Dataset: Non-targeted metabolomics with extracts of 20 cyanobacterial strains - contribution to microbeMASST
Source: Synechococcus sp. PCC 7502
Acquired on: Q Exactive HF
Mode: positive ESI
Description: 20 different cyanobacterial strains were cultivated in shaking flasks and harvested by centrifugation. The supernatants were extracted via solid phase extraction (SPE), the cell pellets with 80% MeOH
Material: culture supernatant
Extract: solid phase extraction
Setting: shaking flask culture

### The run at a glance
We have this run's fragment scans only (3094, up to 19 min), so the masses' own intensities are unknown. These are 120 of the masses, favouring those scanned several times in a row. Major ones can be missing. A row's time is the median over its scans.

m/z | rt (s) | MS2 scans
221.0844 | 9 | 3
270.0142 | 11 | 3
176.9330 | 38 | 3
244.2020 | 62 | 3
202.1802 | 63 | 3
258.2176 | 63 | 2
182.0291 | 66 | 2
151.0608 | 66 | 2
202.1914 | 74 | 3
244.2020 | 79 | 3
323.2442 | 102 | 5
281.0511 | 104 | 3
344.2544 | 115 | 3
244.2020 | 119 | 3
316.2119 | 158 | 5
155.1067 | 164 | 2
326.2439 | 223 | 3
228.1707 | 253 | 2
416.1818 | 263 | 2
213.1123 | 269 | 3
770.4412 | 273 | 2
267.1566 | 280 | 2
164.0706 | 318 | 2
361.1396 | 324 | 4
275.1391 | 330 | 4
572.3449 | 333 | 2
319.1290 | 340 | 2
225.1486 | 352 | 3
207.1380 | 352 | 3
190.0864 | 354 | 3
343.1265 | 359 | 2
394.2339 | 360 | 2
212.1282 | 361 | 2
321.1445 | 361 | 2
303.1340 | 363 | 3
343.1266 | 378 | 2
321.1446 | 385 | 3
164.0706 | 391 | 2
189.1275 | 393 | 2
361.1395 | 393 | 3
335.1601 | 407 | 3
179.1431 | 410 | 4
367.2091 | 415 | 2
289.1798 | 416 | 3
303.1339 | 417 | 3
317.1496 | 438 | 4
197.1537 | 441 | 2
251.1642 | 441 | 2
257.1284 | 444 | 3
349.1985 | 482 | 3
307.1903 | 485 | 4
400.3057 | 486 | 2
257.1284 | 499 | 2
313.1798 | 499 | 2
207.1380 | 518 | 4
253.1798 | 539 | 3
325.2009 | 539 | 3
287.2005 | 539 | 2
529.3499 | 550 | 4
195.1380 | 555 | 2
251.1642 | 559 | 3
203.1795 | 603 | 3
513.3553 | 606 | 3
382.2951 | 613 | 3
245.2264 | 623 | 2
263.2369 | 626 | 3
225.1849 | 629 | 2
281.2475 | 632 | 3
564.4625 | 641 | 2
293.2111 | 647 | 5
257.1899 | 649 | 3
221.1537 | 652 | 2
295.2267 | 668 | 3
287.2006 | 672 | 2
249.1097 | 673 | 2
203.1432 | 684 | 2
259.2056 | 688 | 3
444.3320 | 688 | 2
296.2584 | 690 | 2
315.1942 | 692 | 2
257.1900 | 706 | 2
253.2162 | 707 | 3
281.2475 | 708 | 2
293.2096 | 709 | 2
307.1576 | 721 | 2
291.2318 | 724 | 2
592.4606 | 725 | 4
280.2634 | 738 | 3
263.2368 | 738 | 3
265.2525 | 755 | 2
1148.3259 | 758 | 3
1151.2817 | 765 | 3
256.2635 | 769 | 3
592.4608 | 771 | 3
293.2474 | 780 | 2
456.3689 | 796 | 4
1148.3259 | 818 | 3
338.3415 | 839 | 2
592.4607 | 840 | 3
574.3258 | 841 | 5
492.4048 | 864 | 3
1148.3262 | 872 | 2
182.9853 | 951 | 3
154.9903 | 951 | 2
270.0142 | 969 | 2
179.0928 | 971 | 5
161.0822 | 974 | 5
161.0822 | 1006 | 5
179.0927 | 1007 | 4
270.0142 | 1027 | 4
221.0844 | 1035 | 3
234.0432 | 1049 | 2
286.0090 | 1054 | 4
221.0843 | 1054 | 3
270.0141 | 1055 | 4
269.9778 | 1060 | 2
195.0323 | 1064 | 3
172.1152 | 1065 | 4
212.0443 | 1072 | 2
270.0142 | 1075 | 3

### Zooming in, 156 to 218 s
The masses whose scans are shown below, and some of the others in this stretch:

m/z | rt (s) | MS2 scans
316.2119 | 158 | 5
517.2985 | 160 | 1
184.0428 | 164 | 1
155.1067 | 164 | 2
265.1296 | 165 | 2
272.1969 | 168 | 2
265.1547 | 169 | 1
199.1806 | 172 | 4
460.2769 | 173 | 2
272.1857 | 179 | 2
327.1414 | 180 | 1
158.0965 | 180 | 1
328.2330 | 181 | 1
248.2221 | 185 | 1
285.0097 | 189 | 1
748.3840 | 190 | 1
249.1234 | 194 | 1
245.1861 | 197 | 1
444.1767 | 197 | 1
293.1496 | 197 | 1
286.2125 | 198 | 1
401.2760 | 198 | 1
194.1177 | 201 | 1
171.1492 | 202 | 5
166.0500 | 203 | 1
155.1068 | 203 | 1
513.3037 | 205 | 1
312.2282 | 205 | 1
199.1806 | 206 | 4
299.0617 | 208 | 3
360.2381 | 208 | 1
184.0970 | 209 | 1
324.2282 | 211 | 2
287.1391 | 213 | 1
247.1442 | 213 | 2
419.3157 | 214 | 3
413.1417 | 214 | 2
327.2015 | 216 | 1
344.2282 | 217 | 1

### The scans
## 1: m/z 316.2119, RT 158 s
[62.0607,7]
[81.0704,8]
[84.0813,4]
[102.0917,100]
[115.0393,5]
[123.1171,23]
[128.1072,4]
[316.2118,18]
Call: Ion C16H30NO5+, likely [M+H]+ of C16H29NO5; structure open. Class: Fatty Acyls.
Fragment ions: 62.0607 C2H8NO+ | 81.0704 C6H9+ | 84.0813 C5H10N+ | 102.0917 C5H12NO+ | 115.0393 C5H7O3+ | 123.1171 C9H15+ (loss of C7H15NO5) | 316.2118 C16H30NO5+ (precursor)
Ranked candidates for C16H29NO5 [M+H]+: COC(=O)CCC(=O)OCCN1C(C)(C)CC(O)CC1(C)C: 0.11 | CC1(C)CC(OC(=O)CCCC(=O)O)CC(C)(C)N1CCO (in silico): 0.03 | COC(=O)CCC(=O)OC1CC(C)(C)N(CCO)C(C)(C)C1 (in silico): 0.03 | other: 0.83

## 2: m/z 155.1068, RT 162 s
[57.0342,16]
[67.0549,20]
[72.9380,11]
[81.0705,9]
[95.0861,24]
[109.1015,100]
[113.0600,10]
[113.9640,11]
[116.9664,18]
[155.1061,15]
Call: Ion C9H15O2+, likely [M+H]+ of C9H14O2; structure open.
Fragment ions: 57.0342 C3H5O+ (loss of C6H10O) | 67.0549 C5H7+ (loss of C4H8O2) | 81.0705 C6H9+ (loss of C3H6O2) | 95.0861 C7H11+ (loss of C2H4O2) | 109.1015 C8H13+ (loss of CH2O2) | 113.0600 C6H9O2+ (loss of C3H6) | 155.1061 C9H15O2+ (precursor)

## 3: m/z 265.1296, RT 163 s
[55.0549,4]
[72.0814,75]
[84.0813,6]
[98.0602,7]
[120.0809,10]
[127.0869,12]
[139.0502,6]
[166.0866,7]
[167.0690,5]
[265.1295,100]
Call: Formula only (level 4): ion C12H17N4O3+; adduct uncertain.
Fragment ions: 55.0549 C4H7+ | 72.0814 C4H10N+ (loss of C8H7N3O3) | 84.0813 C5H10N+ (loss of C7H7N3O3) | 98.0602 C5H8NO+ (loss of C7H9N3O2) | 120.0809 C8H10N+ (loss of C4H7N3O3) | 127.0869 C6H11N2O+ (loss of C6H6N2O2) | 139.0502 C6H7N2O2+ (loss of C6H10N2O) | 166.0866 C9H12NO2+ (loss of C3H5N3O) | 265.1295 C12H17N4O3+ (precursor)

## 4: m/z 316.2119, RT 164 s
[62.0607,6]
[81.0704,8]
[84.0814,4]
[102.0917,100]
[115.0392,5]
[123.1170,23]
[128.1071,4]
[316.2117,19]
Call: Ion C16H30NO5+, likely [M+H]+ of C16H29NO5; structure open. Class: Fatty Acyls.
Fragment ions: 62.0607 C2H8NO+ | 81.0704 C6H9+ | 102.0917 C5H12NO+ | 115.0392 C5H7O3+ | 123.1170 C9H15+ (loss of C7H15NO5) | 128.1071 C7H14NO+ (loss of C9H16O4) | 316.2117 C16H30NO5+ (precursor)
Ranked candidates for C16H29NO5 [M+H]+: COC(=O)CCC(=O)OCCN1C(C)(C)CC(O)CC1(C)C: 0.11 | CC1(C)CC(OC(=O)CCCC(=O)O)CC(C)(C)N1CCO (in silico): 0.03 | COC(=O)CCC(=O)OC1CC(C)(C)N(CCO)C(C)(C)C1 (in silico): 0.03 | other: 0.83

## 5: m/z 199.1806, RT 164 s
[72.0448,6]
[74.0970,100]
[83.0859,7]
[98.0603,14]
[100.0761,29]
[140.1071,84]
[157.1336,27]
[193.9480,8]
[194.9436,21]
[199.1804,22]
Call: Ion C11H23N2O+, likely [M+H]+ of C11H22N2O; structure open.
Fragment ions: 72.0448 C3H6NO+ (loss of C8H17N) | 74.0970 C4H12N+ (loss of C7H11NO) | 83.0859 C6H11+ (loss of C5H12N2O) | 98.0603 C5H8NO+ (loss of C6H15N) | 100.0761 C5H10NO+ (loss of C6H13N) | 140.1071 C8H14NO+ (loss of C3H9N) | 157.1336 C8H17N2O+ (loss of C3H6) | 199.1804 C11H23N2O+ (precursor)
Ranked candidates for C11H22N2O [M+H]+: 3-cyclohexyl-1,1-diethylurea, CCN(CC)C(=O)NC1CCCCC1: 0.34 | other: 0.66

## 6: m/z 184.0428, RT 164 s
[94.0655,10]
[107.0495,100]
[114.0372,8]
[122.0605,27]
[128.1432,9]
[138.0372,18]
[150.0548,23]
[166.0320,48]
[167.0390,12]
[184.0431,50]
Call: The ion is C8H10NO2S+.
Fragment ions: 94.0655 C6H8N+ (loss of C2H2O2S) | 107.0495 C7H7O+ (loss of CH3NOS) | 114.0372 C5H8NS+ (loss of C3H2O2) | 122.0605 C7H8NO+ (loss of CH2OS) | 138.0372 C7H8NS+ (loss of CH2O2) | 150.0548 C8H8NO2+ (loss of H2S) | 166.0320 C8H8NOS+ (loss of H2O) | 184.0431 C8H10NO2S+ (precursor)
Ranked candidates for C8H9NO2S [M+H]+: p-Hydroxyphenylacetothiohydroximate, ON=C(S)Cc1ccc(O)cc1: 0.17 | other: 0.83

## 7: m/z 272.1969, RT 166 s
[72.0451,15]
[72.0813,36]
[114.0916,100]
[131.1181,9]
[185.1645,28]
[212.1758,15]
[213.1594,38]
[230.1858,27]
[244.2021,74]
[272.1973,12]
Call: Ion C13H26N3O3+, likely [M+H]+ of C13H25N3O3; structure open. Class: Carboxylic acids and derivatives.
Fragment ions: 72.0451 C3H6NO+ | 72.0813 C4H10N+ | 114.0916 C6H12NO+ (loss of C7H14N2O2) | 131.1181 C6H15N2O+ (loss of C7H11NO2) | 185.1645 C10H21N2O+ (loss of C3H5NO2) | 212.1758 C11H22N3O+ (loss of C2H4O2) | 213.1594 C11H21N2O2+ (loss of C2H5NO) | 244.2021 C12H26N3O2+ (loss of CO) | 272.1973 C13H26N3O3+ (precursor)
Ranked candidates for C13H25N3O3 [M+H]+: CC(=O)NCCCCN(C=O)CCCCNC(C)=O (in silico): 0.14 | CC(=O)NCCCCN(CCCCNC=O)C(C)=O (in silico): 0.04 | other: 0.82

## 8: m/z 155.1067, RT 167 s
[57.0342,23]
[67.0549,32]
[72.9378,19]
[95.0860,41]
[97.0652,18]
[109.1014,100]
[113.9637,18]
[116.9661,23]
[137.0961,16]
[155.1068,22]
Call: Ion C9H15O2+, likely [M+H]+ of C9H14O2; structure open.
Fragment ions: 57.0342 C3H5O+ (loss of C6H10O) | 67.0549 C5H7+ (loss of C4H8O2) | 95.0860 C7H11+ (loss of C2H4O2) | 97.0652 C6H9O+ (loss of C3H6O) | 109.1014 C8H13+ (loss of CH2O2) | 137.0961 C9H13O+ (loss of H2O) | 155.1068 C9H15O2+ (precursor)

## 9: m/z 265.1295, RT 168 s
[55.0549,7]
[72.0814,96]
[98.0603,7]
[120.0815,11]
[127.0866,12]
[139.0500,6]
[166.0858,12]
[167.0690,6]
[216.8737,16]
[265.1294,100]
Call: Ranked ion formulas (unconfirmed): C12H17N4O3+, score 0.84. If C12H17N4O3+: assigned ions: 139.0500 C6H7N2O2+, 127.0866 C6H11N2O+, 120.0815 C8H10N+, 98.0603 C5H8NO+, 72.0814 C4H10N+, 55.0549 C4H7+. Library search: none.

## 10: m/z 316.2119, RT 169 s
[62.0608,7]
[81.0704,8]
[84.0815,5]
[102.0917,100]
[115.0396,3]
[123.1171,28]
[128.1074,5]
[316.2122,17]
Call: Ion C16H30NO5+, likely [M+H]+ of C16H29NO5; structure open. Class: Fatty Acyls.
Fragment ions: 62.0608 C2H8NO+ | 81.0704 C6H9+ | 84.0815 C5H10N+ | 102.0917 C5H12NO+ | 123.1171 C9H15+ (loss of C7H15NO5) | 128.1074 C7H14NO+ (loss of C9H16O4) | 316.2122 C16H30NO5+ (precursor)
Ranked candidates for C16H29NO5 [M+H]+: COC(=O)CCC(=O)OCCN1C(C)(C)CC(O)CC1(C)C: 0.11 | CC1(C)CC(OC(=O)CCCC(=O)O)CC(C)(C)N1CCO (in silico): 0.03 | COC(=O)CCC(=O)OC1CC(C)(C)N(CCO)C(C)(C)C1 (in silico): 0.03 | other: 0.83

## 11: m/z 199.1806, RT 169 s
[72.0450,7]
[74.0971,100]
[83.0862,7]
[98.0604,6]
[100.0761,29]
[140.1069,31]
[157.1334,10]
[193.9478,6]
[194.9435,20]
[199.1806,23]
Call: Ion C11H23N2O+, likely [M+H]+ of C11H22N2O; structure open. Class: Organic carbonic acids and derivatives.
Fragment ions: 72.0450 C3H6NO+ (loss of C8H17N) | 74.0971 C4H12N+ (loss of C7H11NO) | 83.0862 C6H11+ (loss of C5H12N2O) | 98.0604 C5H8NO+ (loss of C6H15N) | 100.0761 C5H10NO+ (loss of C6H13N) | 140.1069 C8H14NO+ (loss of C3H9N) | 157.1334 C8H17N2O+ (loss of C3H6) | 199.1806 C11H23N2O+ (precursor)
Ranked candidates for C11H22N2O [M+H]+: 3-cyclohexyl-1,1-diethylurea, CCN(CC)C(=O)NC1CCCCC1: 0.20 | other: 0.80

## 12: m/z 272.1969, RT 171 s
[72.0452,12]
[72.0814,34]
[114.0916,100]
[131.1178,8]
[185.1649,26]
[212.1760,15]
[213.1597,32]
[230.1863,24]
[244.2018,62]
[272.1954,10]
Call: Ion C13H26N3O3+, likely [M+H]+ of C13H25N3O3; structure open. Class: Carboxylic acids and derivatives.
Fragment ions: 72.0452 C3H6NO+ | 72.0814 C4H10N+ | 114.0916 C6H12NO+ (loss of C7H14N2O2) | 131.1178 C6H15N2O+ (loss of C7H11NO2) | 185.1649 C10H21N2O+ (loss of C3H5NO2) | 212.1760 C11H22N3O+ (loss of C2H4O2) | 213.1597 C11H21N2O2+ (loss of C2H5NO) | 230.1863 C11H24N3O2+ (loss of C2H2O) | 244.2018 C12H26N3O2+ (loss of CO) | 272.1954 C13H26N3O3+ (precursor)
Ranked candidates for C13H25N3O3 [M+H]+: CC(=O)NCCCCN(C=O)CCCCNC(C)=O (in silico): 0.14 | CC(=O)NCCCCN(CCCCNC=O)C(C)=O (in silico): 0.04 | other: 0.82

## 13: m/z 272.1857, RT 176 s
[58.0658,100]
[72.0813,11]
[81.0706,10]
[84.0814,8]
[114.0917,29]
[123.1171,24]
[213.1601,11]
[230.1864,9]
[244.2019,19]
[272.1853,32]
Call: Ion C14H26NO4+, likely [M+H]+ of C14H25NO4; structure open. Class: Fatty Acyls.
Fragment ions: 58.0658 C3H8N+ | 72.0813 C4H10N+ | 81.0706 C6H9+ (loss of C8H17NO4) | 84.0814 C5H10N+ (loss of C9H16O4) | 114.0917 C6H12NO+ (loss of C8H14O3) | 123.1171 C9H15+ (loss of C5H11NO4) | 272.1853 C14H26NO4+ (precursor)
Ranked candidates for C14H25NO4 [M+H]+: COC(=O)CCC(=O)OC1CC(C)(C)NC(C)(C)C1: 0.25 | CC1(C)CC(OC(=O)CCCC(=O)O)CC(C)(C)N1: 0.23 | CC(CC(=O)OC1CC(C)(C)NC(C)(C)C1)C(=O)O: 0.04 | other: 0.48

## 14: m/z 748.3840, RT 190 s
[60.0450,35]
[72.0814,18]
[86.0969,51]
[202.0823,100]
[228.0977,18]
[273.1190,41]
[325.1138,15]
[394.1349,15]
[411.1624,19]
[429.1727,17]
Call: Small ions: 86.0969 C5H12N+, 72.0814 C4H10N+, 60.0450 C2H6NO+. Often a marker: 86.0969 (leucine or isoleucine immonium); isomers are possible. No formula scored well. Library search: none.

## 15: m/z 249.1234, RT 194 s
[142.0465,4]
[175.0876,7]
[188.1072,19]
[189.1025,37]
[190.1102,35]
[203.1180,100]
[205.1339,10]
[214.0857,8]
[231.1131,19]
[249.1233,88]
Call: Ion C13H17N2O3+, likely [M+H]+ of C13H16N2O3; structure open.
Fragment ions: 175.0876 C10H11N2O+ (loss of C3H6O2) | 188.1072 C12H14NO+ (loss of CH3NO2) | 189.1025 C11H13N2O+ (loss of C2H4O2) | 190.1102 C11H14N2O+• | 203.1180 C12H15N2O+ (loss of CH2O2) | 205.1339 C12H17N2O+ (loss of CO2) | 231.1131 C13H15N2O2+ (loss of H2O) | 249.1233 C13H17N2O3+ (precursor)

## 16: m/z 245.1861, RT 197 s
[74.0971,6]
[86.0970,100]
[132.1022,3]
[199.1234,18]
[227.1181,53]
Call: Ion C12H25N2O3+, likely [M+H]+ of C12H24N2O3; structure open. Class: Carboxylic acids and derivatives.
Fragment ions: 74.0971 C4H12N+ (loss of C8H13NO3) | 86.0970 C5H12N+ (loss of C7H13NO3)

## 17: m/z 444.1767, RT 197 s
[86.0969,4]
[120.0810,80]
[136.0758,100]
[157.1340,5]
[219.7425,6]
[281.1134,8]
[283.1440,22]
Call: Tentatively Tyr-Phe-Asp, NC(Cc1ccc(O)cc1)C(=O)NC(Cc1ccccc1)C(=O)NC(CC(=O)O)C(=O)O or a related isomer (C22H25N3O7, [M+H]+).
Fragment ions: 120.0810 C8H10N+ | 136.0758 C8H10NO+ | 157.1340 C8H17N2O+ | 281.1134 C13H17N2O5+ (loss of C9H9NO2) | 283.1440 C17H19N2O2+ (loss of C5H7NO5)

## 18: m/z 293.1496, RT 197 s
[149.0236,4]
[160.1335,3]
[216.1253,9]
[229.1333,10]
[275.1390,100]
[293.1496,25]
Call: Ion C15H21N2O4+, likely [M+H]+ of C15H20N2O4; structure open.
Fragment ions: 229.1333 C14H17N2O+ (loss of CH2O2 + H2O) | 275.1390 C15H19N2O3+ (loss of H2O) | 293.1496 C15H21N2O4+ (precursor)

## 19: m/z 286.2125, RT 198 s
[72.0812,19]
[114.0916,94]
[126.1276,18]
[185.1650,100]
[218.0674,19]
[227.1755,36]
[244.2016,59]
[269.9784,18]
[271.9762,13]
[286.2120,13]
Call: Ion C14H28N3O3+, likely [M+H]+ of C14H27N3O3; structure open. Class: Carboxylic acids and derivatives.
Fragment ions: 72.0812 C4H10N+ | 114.0916 C6H12NO+ (loss of C8H16N2O2) | 126.1276 C8H16N+ (loss of C6H12N2O3) | 185.1650 C10H21N2O+ (loss of C4H7NO2) | 227.1755 C12H23N2O2+ (loss of C2H5NO) | 286.2120 C14H28N3O3+ (precursor)
Ranked candidates for C14H27N3O3 [M+H]+: CC(=O)NCCCCN(CCCCNC(C)=O)C(C)=O (in silico): 0.11 | 6-acetamido-N-(4-acetamidobutyl)hexanamide, CC(=O)NCCCCCC(=O)NCCCCNC(C)=O: 0.06 | CC(=O)NCCCCNCCCCN(C(C)=O)C(C)=O (in silico): 0.05 | other: 0.78

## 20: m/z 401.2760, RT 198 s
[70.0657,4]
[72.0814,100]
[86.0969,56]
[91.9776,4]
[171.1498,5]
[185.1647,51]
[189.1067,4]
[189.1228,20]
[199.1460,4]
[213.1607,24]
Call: Ion C19H37N4O5+, likely [M+H]+ of C19H36N4O5; structure open. Class: Polypeptides.
Fragment ions: 72.0814 C4H10N+ | 86.0969 C5H12N+ | 171.1498 C9H19N2O+ | 185.1647 C10H21N2O+ | 213.1607 C11H21N2O2+ (loss of C8H16N2O3)

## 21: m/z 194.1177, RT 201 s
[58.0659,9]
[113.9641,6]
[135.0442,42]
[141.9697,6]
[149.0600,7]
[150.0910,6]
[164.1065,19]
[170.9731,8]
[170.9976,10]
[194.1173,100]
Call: Ion C11H16NO2+, likely [M+H]+ of C11H15NO2; structure open.
Fragment ions: 58.0659 C3H8N+ (loss of C8H8O2) | 135.0442 C8H7O2+ (loss of C3H9N) | 149.0600 C9H9O2+ (loss of C2H7N) | 150.0910 C9H12NO+ (loss of C2H4O) | 164.1065 C10H14NO+ (loss of CH2O) | 194.1173 C11H16NO2+ (precursor)

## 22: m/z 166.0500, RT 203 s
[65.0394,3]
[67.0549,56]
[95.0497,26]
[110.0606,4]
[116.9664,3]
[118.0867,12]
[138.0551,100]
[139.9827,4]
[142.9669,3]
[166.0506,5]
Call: The ion is C8H8NO3+.
Fragment ions: 67.0549 C5H7+ (loss of C3HNO3) | 95.0497 C6H7O+ (loss of C2HNO2) | 110.0606 C6H8NO+ (loss of C2O2) | 138.0551 C7H8NO2+ (loss of CO) | 166.0506 C8H8NO3+ (precursor)

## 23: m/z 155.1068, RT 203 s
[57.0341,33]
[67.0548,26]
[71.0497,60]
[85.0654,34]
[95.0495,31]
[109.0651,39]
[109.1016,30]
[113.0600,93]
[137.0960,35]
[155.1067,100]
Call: Ion C9H15O2+, likely [M+H]+ of C9H14O2; structure open.
Fragment ions: 57.0341 C3H5O+ (loss of C6H10O) | 67.0548 C5H7+ (loss of C4H8O2) | 71.0497 C4H7O+ (loss of C5H8O) | 85.0654 C5H9O+ (loss of C4H6O) | 95.0495 C6H7O+ (loss of C3H8O) | 109.0651 C7H9O+ (loss of C2H6O) | 109.1016 C8H13+ (loss of CH2O2) | 113.0600 C6H9O2+ (loss of C3H6) | 137.0960 C9H13O+ (loss of H2O) | 155.1067 C9H15O2+ (precursor)

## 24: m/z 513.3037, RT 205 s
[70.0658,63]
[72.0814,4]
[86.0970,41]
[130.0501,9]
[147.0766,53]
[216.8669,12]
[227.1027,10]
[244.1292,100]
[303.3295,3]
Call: Ion C23H41N6O7+, likely [M+H]+ of C23H40N6O7; structure open.
Fragment ions: 70.0658 C4H8N+ | 86.0970 C5H12N+ | 130.0501 C5H8NO3+ | 147.0766 C5H11N2O3+ | 227.1027 C10H15N2O4+ | 244.1292 C10H18N3O4+
Ranked candidates for C23H40N6O7 [M+H]+: CC(C)CC(N)C(=O)NCC(=O)NC(C(=O)N1CCCC1C(=O)NC(CCC(N)=O)C(=O)O)C(C)C (in silico): 0.07 | CC(C)CC(NC(=O)CN)C(=O)NC(C(=O)N1CCCC1C(=O)NC(CCC(N)=O)C(=O)O)C(C)C (in silico): 0.04 | other: 0.89

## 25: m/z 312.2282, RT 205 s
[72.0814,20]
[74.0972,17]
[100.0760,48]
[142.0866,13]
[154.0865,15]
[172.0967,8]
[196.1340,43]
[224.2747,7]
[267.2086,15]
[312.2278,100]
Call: Best ion formula, uncertain: C16H30N3O3+.
Fragment ions: 72.0814 C4H10N+ | 74.0972 C4H12N+ | 100.0760 C5H10NO+ | 142.0866 C7H12NO2+ (loss of C9H18N2O) | 154.0865 C8H12NO2+ (loss of C8H18N2O) | 172.0967 C8H14NO3+ (loss of C8H16N2) | 196.1340 C11H18NO2+ (loss of C5H12N2O) | 312.2278 C16H30N3O3+ (precursor)

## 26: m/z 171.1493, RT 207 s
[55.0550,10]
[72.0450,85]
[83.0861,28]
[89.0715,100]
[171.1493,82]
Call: Ion C9H19N2O+, likely [M+H]+ of C9H18N2O; structure open.
Fragment ions: 55.0550 C4H7+ (loss of C5H12N2O) | 72.0450 C3H6NO+ (loss of C6H13N) | 83.0861 C6H11+ (loss of C3H8N2O) | 89.0715 C3H9N2O+ (loss of C6H10) | 171.1493 C9H19N2O+ (precursor)
Ranked candidates for C9H18N2O [M+H]+: 3-Cyclohexyl-1,1-dimethylurea, CN(C)C(=O)NC1CCCCC1: 0.28 | other: 0.72

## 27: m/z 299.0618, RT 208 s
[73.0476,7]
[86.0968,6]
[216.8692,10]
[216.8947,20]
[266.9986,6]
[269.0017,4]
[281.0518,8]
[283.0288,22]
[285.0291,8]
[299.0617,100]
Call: Mass differences fit H2O to 281.0518. Small ions: 86.0968 C5H12N+. Often a marker: 86.0968 (leucine or isoleucine immonium); isomers are possible. No formula scored well. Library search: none.

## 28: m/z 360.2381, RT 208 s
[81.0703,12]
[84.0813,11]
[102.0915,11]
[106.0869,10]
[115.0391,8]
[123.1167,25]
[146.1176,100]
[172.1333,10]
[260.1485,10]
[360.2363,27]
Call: Ion C18H34NO6+, likely [M+H]+ of C18H33NO6; structure open.
Fragment ions: 81.0703 C6H9+ | 84.0813 C5H10N+ | 102.0915 C5H12NO+ | 106.0869 C4H12NO2+ | 115.0391 C5H7O3+ | 123.1167 C9H15+ | 146.1176 C7H16NO2+ | 172.1333 C9H18NO2+ (loss of C9H16O4) | 360.2363 C18H34NO6+ (precursor)
Ranked candidates for C18H33NO6 [M+H]+: COC(=O)CCC(=O)OC1CC(C)(C)N(OCC(C)(C)O)C(C)(C)C1: 0.04 | CC(C)(O)CON1C(C)(C)CC(OC(=O)CCCC(=O)O)CC1(C)C: 0.03 | CC1(C)CC(O)CC(C)(C)N1CCOCCOC(=O)CCCC(=O)O (in silico): 0.03 | other: 0.90

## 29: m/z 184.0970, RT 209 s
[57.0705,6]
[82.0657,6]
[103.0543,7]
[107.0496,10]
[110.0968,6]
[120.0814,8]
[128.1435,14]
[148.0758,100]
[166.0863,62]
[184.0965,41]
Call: Ion C9H14NO3+, likely [M+H]+ of C9H13NO3; structure open.
Fragment ions: 57.0705 C4H9+ (loss of C5H5NO3) | 82.0657 C5H8N+ (loss of C4H6O3) | 103.0543 C8H7+ | 107.0496 C7H7O+ (loss of C2H7NO2) | 110.0968 C7H12N+ (loss of C2H2O3) | 120.0814 C8H10N+ (loss of CH2O2 + H2O) | 148.0758 C9H10NO+ (loss of 2 H2O) | 166.0863 C9H12NO2+ (loss of H2O) | 184.0965 C9H14NO3+ (precursor)
Ranked candidates for C9H13NO3 [M+H]+: 7-methyl-6,7a-dihydro-5H-cyclopenta[c]pyridine-4a,5,7-triol, CC1(O)CC(O)C2(O)C=CN=CC12: 0.06 | 4-(2-hydroxyethyl)-5-(hydroxymethyl)-2-methylpyridin-3-ol, Cc1ncc(CO)c(CCO)c1O: 0.05 | other: 0.89

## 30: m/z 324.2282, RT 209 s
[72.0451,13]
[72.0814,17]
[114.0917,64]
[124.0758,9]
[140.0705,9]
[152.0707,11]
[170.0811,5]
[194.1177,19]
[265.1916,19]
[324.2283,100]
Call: Ion C17H30N3O3+, likely [M+H]+ of C17H29N3O3; structure open.
Fragment ions: 72.0451 C3H6NO+ | 72.0814 C4H10N+ | 114.0917 C6H12NO+ | 124.0758 C7H10NO+ | 140.0705 C7H10NO2+ (loss of C10H20N2O) | 152.0707 C8H10NO2+ (loss of C9H20N2O) | 170.0811 C8H12NO3+ (loss of C9H18N2) | 194.1177 C11H16NO2+ (loss of C6H14N2O) | 265.1916 C15H25N2O2+ (loss of C2H5NO) | 324.2283 C17H30N3O3+ (precursor)

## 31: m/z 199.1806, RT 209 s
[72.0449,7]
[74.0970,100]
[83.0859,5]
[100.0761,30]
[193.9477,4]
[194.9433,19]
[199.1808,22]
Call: Ion C11H23N2O+, likely [M+H]+ of C11H22N2O; structure open. Class: Organic carbonic acids and derivatives.
Fragment ions: 72.0449 C3H6NO+ (loss of C8H17N) | 74.0970 C4H12N+ (loss of C7H11NO) | 83.0859 C6H11+ (loss of C5H12N2O) | 100.0761 C5H10NO+ (loss of C6H13N) | 199.1808 C11H23N2O+ (precursor)
Ranked candidates for C11H22N2O [M+H]+: 3-cyclohexyl-1,1-diethylurea, CCN(CC)C(=O)NC1CCCCC1: 0.20 | other: 0.80

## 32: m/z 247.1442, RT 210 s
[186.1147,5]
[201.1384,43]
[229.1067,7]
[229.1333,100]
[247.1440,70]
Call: The ion is C14H19N2O2+.
Fragment ions: 201.1384 C13H17N2+ (loss of CH2O2) | 229.1333 C14H17N2O+ (loss of H2O) | 247.1440 C14H19N2O2+ (precursor)

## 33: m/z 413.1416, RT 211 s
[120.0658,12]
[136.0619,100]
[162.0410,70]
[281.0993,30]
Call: N6-Threonylcarbamoyladenosine, C15H20N6O8, [M+H]+, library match (level 2). SMILES CC(O)C(NC(=O)Nc1ncnc2c1ncn2C1OC(CO)C(O)C1O)C(=O)O. Belongs to Nucleosides, nucleotides, and analogues / Purine nucleosides.
Fragment ions: 120.0658 C4H10NO3+ | 136.0619 C5H6N5+ protonated adenine

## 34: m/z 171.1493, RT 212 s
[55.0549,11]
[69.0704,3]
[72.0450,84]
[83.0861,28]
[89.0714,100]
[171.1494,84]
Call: Ion C9H19N2O+, likely [M+H]+ of C9H18N2O; structure open.
Fragment ions: 55.0549 C4H7+ (loss of C5H12N2O) | 72.0450 C3H6NO+ (loss of C6H13N) | 83.0861 C6H11+ (loss of C3H8N2O) | 89.0714 C3H9N2O+ (loss of C6H10) | 171.1494 C9H19N2O+ (precursor)
Ranked candidates for C9H18N2O [M+H]+: 3-Cyclohexyl-1,1-dimethylurea, CN(C)C(=O)NC1CCCCC1: 0.28 | other: 0.72

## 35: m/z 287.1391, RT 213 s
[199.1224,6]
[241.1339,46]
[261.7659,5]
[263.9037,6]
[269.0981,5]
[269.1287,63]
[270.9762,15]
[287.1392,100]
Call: Ion C16H19N2O3+, likely [M+H]+ of C16H18N2O3; structure open.
Fragment ions: 241.1339 C15H17N2O+ (loss of CH2O2) | 269.1287 C16H17N2O2+ (loss of H2O) | 287.1392 C16H19N2O3+ (precursor)

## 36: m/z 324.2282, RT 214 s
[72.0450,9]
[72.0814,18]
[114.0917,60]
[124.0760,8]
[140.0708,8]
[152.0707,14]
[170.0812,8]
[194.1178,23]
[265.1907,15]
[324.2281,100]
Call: Ion C17H30N3O3+, likely [M+H]+ of C17H29N3O3; structure open.
Fragment ions: 72.0450 C3H6NO+ | 72.0814 C4H10N+ | 114.0917 C6H12NO+ | 124.0760 C7H10NO+ | 140.0708 C7H10NO2+ (loss of C10H20N2O) | 152.0707 C8H10NO2+ (loss of C9H20N2O) | 170.0812 C8H12NO3+ (loss of C9H18N2) | 194.1178 C11H16NO2+ (loss of C6H14N2O) | 324.2281 C17H30N3O3+ (precursor)

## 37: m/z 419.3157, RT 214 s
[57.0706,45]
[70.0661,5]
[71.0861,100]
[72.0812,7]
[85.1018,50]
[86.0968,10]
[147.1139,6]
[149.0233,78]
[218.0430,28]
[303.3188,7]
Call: Small ions: 149.0233 C8H5O3+, 86.0968 C5H12N+, 85.1018 C6H13+, 72.0812 C4H10N+, 71.0861 C5H11+. Often a marker: 149.0233 (phthalate); isomers are possible. No formula scored well. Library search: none.

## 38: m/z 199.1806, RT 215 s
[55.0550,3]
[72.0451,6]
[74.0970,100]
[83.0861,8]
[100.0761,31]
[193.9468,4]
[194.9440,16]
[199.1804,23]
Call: Ion C11H23N2O+, likely [M+H]+ of C11H22N2O; structure open. Class: Organic carbonic acids and derivatives.
Fragment ions: 72.0451 C3H6NO+ (loss of C8H17N) | 74.0970 C4H12N+ (loss of C7H11NO) | 83.0861 C6H11+ (loss of C5H12N2O) | 100.0761 C5H10NO+ (loss of C6H13N) | 199.1804 C11H23N2O+ (precursor)
Ranked candidates for C11H22N2O [M+H]+: 3-cyclohexyl-1,1-diethylurea, CCN(CC)C(=O)NC1CCCCC1: 0.20 | other: 0.80

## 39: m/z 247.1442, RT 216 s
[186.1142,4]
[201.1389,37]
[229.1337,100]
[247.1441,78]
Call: The ion is C14H19N2O2+.
Fragment ions: 201.1389 C13H17N2+ (loss of CH2O2) | 229.1337 C14H17N2O+ (loss of H2O) | 247.1441 C14H19N2O2+ (precursor)

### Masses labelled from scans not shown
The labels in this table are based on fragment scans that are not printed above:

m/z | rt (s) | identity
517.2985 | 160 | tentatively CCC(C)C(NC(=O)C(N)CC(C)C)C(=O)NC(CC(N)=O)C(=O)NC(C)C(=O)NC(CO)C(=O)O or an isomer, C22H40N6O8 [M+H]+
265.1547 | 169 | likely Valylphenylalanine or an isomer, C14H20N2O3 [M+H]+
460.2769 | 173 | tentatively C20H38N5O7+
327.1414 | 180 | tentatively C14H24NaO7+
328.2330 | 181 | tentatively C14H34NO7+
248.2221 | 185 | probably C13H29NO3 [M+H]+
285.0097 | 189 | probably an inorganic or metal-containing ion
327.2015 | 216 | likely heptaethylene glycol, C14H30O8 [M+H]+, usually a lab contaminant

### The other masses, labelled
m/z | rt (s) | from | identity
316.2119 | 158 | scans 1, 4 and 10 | probably C16H29NO5 [M+H]+
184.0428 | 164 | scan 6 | C8H10NO2S+
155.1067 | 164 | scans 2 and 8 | probably C9H14O2 [M+H]+
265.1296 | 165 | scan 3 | C12H17N4O3+
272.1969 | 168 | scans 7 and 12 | probably C13H25N3O3 [M+H]+
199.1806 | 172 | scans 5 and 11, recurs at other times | probably C11H22N2O [M+H]+ (perhaps background, or a peak's tail)
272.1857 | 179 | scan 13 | probably C14H25NO4 [M+H]+
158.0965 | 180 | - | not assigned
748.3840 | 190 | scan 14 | not assigned
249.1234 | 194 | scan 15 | probably C13H16N2O3 [M+H]+
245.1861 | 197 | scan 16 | probably C12H24N2O3 [M+H]+
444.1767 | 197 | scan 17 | tentatively Tyr-Phe-Asp or an isomer, C22H25N3O7 [M+H]+
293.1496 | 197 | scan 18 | probably C15H20N2O4 [M+H]+
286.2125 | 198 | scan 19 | probably C14H27N3O3 [M+H]+
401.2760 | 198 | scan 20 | probably C19H36N4O5 [M+H]+
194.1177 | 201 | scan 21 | probably C11H15NO2 [M+H]+
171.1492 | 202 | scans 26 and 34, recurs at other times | probably C9H18N2O [M+H]+ (perhaps background, or a peak's tail)
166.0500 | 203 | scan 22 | C8H8NO3+
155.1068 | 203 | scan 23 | probably C9H14O2 [M+H]+
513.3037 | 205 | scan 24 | probably C23H40N6O7 [M+H]+
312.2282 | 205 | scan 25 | tentatively C16H30N3O3+
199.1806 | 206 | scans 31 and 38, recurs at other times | probably C11H22N2O [M+H]+ (perhaps background, or a peak's tail)
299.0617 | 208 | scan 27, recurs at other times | not assigned (perhaps background, or a peak's tail)
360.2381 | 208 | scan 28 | probably C18H33NO6 [M+H]+
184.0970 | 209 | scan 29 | probably C9H13NO3 [M+H]+
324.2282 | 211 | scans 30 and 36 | probably C17H29N3O3 [M+H]+
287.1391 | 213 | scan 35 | probably C16H18N2O3 [M+H]+
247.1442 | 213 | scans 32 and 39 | C14H19N2O2+
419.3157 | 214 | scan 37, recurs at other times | not assigned (perhaps background, or a peak's tail)
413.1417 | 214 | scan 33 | putatively N6-Threonylcarbamoyladenosine, C15H20N6O8 [M+H]+
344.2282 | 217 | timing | probably [M+NH4]+ of the molecule that gives 327.2015 (likely heptaethylene glycol), usually a lab contaminant

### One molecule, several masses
- At 216 s, 2 masses probably come from one molecule, likely heptaethylene glycol (C14H30O8), usually a lab contaminant: 327.2015 [M+H]+ and 344.2282 [M+NH4]+.